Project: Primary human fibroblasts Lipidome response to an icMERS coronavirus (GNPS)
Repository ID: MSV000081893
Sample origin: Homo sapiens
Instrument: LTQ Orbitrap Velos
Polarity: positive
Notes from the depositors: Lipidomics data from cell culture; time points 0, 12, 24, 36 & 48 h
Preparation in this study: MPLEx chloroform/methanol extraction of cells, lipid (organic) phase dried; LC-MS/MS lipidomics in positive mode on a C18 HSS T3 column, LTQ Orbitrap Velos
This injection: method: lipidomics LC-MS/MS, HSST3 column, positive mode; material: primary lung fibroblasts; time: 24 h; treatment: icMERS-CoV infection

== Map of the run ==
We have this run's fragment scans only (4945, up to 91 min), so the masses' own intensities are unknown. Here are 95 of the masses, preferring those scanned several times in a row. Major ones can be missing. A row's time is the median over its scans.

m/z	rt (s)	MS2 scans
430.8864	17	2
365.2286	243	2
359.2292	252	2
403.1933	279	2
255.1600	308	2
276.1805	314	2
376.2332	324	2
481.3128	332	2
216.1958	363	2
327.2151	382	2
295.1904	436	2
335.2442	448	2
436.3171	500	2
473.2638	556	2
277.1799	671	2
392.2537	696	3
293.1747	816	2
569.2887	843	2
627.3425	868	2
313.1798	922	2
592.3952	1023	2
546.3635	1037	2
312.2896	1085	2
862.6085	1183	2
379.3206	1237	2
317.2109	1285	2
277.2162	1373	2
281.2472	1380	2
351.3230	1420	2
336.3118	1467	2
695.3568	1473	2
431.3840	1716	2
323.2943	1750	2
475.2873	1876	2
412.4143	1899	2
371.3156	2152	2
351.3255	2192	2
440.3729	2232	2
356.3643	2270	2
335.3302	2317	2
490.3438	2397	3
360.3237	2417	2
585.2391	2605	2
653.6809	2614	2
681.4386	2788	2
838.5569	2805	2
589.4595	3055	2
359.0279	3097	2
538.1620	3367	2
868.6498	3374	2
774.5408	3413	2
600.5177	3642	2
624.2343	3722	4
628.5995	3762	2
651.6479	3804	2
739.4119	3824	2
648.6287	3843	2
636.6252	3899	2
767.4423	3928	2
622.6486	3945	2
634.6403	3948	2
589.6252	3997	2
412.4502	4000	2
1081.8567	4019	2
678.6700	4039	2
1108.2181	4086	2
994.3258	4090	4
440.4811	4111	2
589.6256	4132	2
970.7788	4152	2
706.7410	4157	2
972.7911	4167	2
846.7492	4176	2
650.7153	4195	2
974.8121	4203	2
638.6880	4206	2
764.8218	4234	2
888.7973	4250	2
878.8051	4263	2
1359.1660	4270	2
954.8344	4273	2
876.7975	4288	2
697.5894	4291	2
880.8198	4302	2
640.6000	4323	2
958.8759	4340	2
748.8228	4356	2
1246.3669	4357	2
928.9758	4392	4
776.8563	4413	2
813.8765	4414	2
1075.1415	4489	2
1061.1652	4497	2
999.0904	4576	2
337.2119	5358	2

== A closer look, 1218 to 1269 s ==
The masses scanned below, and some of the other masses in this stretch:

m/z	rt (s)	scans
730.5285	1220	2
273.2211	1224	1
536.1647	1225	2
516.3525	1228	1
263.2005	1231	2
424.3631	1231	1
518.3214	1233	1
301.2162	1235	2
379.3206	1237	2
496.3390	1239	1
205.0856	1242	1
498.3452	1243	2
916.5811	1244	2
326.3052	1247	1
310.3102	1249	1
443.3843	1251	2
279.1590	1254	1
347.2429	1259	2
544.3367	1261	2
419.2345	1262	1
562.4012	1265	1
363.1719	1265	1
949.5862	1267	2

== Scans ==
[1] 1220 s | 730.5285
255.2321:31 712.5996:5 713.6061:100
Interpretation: Ion formula C36H76NO13+; adduct and structure open. This scan alone may not settle the call. Much of the strong signal is not assigned to this ion.

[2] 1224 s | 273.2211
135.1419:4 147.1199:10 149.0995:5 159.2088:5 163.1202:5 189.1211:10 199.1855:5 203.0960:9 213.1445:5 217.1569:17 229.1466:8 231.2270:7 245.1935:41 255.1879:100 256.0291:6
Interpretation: Best ion formula, uncertain: C19H29O+. This scan alone may not settle the call. Much of the strong signal is not assigned to this ion.

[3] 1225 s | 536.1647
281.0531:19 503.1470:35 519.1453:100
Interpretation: Reads as siloxane background ion. This scan alone may not settle the call.

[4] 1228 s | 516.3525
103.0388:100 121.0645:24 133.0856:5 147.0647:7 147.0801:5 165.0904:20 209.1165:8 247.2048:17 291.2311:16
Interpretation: C27H50NO8+; most likely C27H46O8 as [M+NH4]+. No structure assigned. This scan alone may not settle the call.
Ranked candidates for C27H46O8 [M+NH4]+:
CCCCCCCCCc1ccc(OCCOCCOCCOCCOCCOCC(=O)O)cc1 0.26
CCCCCCC(C)(C)c1ccc(OCCOCCOCCOCCOCCOCC(=O)O)cc1 (in silico) 0.05
CCC(C)CCC(CC)c1ccc(OCCOCCOCCOCCOCCOCC(=O)O)cc1 0.03
not listed 0.66
Peaks:
103.0388: C4H7O3+
121.0645: C8H9O+
147.0647: C6H11O4+
147.0801: C10H11O+
165.0904: C10H13O2+
209.1165: C12H17O3+
247.2048: C17H27O+
291.2311: C19H31O2+

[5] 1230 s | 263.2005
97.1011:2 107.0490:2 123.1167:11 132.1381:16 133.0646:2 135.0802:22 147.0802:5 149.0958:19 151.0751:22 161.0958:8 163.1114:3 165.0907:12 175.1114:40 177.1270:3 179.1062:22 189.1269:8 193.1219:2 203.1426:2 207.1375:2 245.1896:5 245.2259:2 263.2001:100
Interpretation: Ion formula C17H27O2+; adduct and structure open.
Peaks:
97.1011: C7H13+
107.0490: C7H7O+
123.1167: C9H15+
133.0646: C9H9O+
135.0802: C9H11O+
147.0802: C10H11O+
149.0958: C10H13O+
151.0751: C9H11O2+
161.0958: C11H13O+
163.1114: C11H15O+
165.0907: C10H13O2+ (loss of C7H14)
175.1114: C12H15O+ (loss of C5H12O)
177.1270: C12H17O+ (loss of C5H10O)
179.1062: C11H15O2+ (loss of C6H12)
189.1269: C13H17O+ (loss of C4H10O)
193.1219: C12H17O2+ (loss of C5H10)
203.1426: C14H19O+ (loss of C3H8O)
207.1375: C13H19O2+ (loss of C4H8)
245.1896: C17H25O+ (loss of H2O)
263.2001: C17H27O2+ precursor

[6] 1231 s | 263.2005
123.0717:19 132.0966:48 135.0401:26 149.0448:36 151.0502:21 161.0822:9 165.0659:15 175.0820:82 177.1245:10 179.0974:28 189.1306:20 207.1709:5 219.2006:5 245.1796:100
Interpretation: Best ion formula, uncertain: C17H27O2+. This scan alone may not settle the call. Much of the strong signal is not assigned to this ion.

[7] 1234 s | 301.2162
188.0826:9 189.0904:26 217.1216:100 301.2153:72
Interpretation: C20H29O2+; most likely C20H28O2 as [M+H]+. No structure assigned.
Peaks:
189.0904: C12H13O2+
217.1216: C14H17O2+ (loss of C6H12)
301.2153: C20H29O2+ precursor

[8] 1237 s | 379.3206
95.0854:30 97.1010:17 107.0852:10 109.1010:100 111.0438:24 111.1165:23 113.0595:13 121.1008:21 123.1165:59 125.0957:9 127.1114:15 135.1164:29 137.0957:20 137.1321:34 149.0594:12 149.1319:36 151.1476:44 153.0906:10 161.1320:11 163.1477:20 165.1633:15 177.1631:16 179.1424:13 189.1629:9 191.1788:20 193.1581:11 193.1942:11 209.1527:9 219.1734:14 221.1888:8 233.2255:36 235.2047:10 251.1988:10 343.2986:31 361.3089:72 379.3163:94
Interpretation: Ion formula C24H43O3+; adduct and structure open.
Peaks:
95.0854: C7H11+
97.1010: C7H13+
107.0852: C8H11+
109.1010: C8H13+
111.0438: C6H7O2+
111.1165: C8H15+
113.0595: C6H9O2+
121.1008: C9H13+
123.1165: C9H15+
125.0957: C8H13O+
127.1114: C8H15O+
135.1164: C10H15+
137.0957: C9H13O+
137.1321: C10H17+
149.0594: C9H9O2+
149.1319: C11H17+
151.1476: C11H19+
153.0906: C9H13O2+
161.1320: C12H17+
163.1477: C12H19+
165.1633: C12H21+
177.1631: C13H21+
179.1424: C12H19O+
189.1629: C14H21+
191.1788: C14H23+
193.1581: C13H21O+
193.1942: C14H25+
209.1527: C13H21O2+
219.1734: C15H23O+
221.1888: C15H25O+
233.2255: C17H29+
235.2047: C16H27O+
251.1988: C16H27O2+
343.2986: C24H39O+ (loss of 2 H2O)
361.3089: C24H41O2+ (loss of H2O)
379.3163: C24H43O3+ precursor

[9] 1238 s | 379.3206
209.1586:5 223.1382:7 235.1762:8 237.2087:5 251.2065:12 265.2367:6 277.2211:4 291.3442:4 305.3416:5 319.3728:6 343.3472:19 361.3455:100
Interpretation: Ion formula C24H43O3+; adduct and structure open. This scan alone may not settle the call. Much of the strong signal is not assigned to this ion.

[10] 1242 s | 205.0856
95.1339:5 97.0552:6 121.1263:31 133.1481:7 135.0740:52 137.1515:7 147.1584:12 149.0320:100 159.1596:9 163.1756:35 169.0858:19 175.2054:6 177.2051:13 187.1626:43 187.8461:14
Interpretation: Ion formula C12H13O3+; adduct and structure open. This scan alone may not settle the call. Much of the strong signal is not assigned to this ion.

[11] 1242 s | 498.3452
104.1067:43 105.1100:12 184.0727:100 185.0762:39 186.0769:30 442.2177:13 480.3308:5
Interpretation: Ion formula C24H51NO7P+; adduct and structure open. Class: Glycerophospholipids. What was isolated is the M+2 isotope of that ion.

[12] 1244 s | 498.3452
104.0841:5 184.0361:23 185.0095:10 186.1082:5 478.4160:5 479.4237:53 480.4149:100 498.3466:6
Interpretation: Best ion formula, uncertain: C24H51NO7P+. What was isolated is the M+2 isotope of that ion.

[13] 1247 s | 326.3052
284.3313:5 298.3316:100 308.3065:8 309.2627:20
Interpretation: Best ion formula, uncertain: C20H40NO2+. This scan alone may not settle the call. Much of the strong signal is not assigned to this ion.

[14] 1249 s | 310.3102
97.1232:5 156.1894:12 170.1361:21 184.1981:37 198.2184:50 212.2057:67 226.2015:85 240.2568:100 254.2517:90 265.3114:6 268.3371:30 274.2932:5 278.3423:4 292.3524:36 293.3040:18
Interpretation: Best ion formula, uncertain: C20H40NO+. This scan alone may not settle the call. Much of the strong signal is not assigned to this ion.

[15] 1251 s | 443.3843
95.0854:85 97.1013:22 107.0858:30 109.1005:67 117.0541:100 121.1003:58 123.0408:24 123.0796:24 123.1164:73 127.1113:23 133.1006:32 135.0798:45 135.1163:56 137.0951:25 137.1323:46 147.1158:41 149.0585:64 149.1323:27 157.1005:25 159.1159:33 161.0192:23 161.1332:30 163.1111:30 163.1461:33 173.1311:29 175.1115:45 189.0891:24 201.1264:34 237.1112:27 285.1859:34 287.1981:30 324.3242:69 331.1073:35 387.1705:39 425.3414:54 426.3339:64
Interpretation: Tentative formulas, best first: C25H51N2O4+, score 0.28. Fragments with one fitting formula: 161.1332 C12H17+, 157.1005 C12H13+, 149.1323 C11H17+, 137.1323 C10H17+, 135.1163 C10H15+, 133.1006 C10H13+, 123.1164 C9H15+, 117.0541 C5H9O3+, 107.0858 C8H11+, 97.1013 C7H13+, 95.0854 C7H11+.

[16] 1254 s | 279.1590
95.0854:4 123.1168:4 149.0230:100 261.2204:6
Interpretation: C16H23O4+; most likely C16H22O4 as [M+H]+. No structure assigned.
Peaks:
95.0854: C7H11+
123.1168: C9H15+
149.0230: C8H5O3+

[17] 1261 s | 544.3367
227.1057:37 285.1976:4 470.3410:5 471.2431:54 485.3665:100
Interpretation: Best ion formula, uncertain: C26H52NNaO7P+.

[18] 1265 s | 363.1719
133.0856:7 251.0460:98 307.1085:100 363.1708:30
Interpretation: C20H28O4P+; most likely C20H27O4P as [M+H]+. No structure assigned. Class: Organic phosphoric acids and derivatives.
Ranked candidates for C20H27O4P [M+H]+:
bis(4-tert-butylphenyl) hydrogen phosphate, CC(C)(C)c1ccc(OP(=O)(O)Oc2ccc(C(C)(C)C)cc2)cc1 0.28
bis(2-tert-butylphenyl) hydrogen phosphate, CC(C)(C)c1ccccc1OP(=O)(O)Oc1ccccc1C(C)(C)C 0.08
not listed 0.64
Peaks:
251.0460: C12H12O4P+
307.1085: C16H20O4P+ (loss of C4H8)
363.1708: C20H28O4P+ precursor

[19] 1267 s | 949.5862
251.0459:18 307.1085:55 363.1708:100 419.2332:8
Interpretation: Best ion formula, uncertain: C56H87O8P2+.

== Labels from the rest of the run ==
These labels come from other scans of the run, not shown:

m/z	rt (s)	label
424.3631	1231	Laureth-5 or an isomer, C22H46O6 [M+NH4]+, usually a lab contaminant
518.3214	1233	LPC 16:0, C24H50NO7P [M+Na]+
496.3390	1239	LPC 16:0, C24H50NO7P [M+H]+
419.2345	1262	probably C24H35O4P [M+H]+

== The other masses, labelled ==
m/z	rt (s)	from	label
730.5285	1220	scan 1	probably C36H76NO13+ (the spectrum may be mixed)
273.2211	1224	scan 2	tentatively C19H29O+ (the spectrum may be mixed)
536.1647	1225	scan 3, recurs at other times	probably a siloxane background ion (perhaps background, or a peak's tail)
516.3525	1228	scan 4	probably C27H46O8 [M+NH4]+
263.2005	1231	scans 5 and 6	C17H27O2+
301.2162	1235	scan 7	probably C20H28O2 [M+H]+
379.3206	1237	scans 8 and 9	C24H43O3+
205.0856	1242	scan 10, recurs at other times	probably C12H13O3+ (the spectrum may be mixed) (perhaps background, or a peak's tail)
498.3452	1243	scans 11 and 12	perhaps an isotope peak of C24H51NO7P+
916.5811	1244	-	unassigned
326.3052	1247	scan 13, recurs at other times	tentatively C20H40NO2+ (the spectrum may be mixed) (perhaps background, or a peak's tail)
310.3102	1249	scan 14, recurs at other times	tentatively C20H40NO+ (the spectrum may be mixed) (perhaps background, or a peak's tail)
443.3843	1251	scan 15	unassigned
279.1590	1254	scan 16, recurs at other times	probably C16H22O4 [M+H]+ (perhaps background, or a peak's tail)
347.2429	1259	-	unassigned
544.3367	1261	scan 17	tentatively C26H52NNaO7P+
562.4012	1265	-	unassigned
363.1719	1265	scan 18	probably C20H27O4P [M+H]+
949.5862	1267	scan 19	tentatively C56H87O8P2+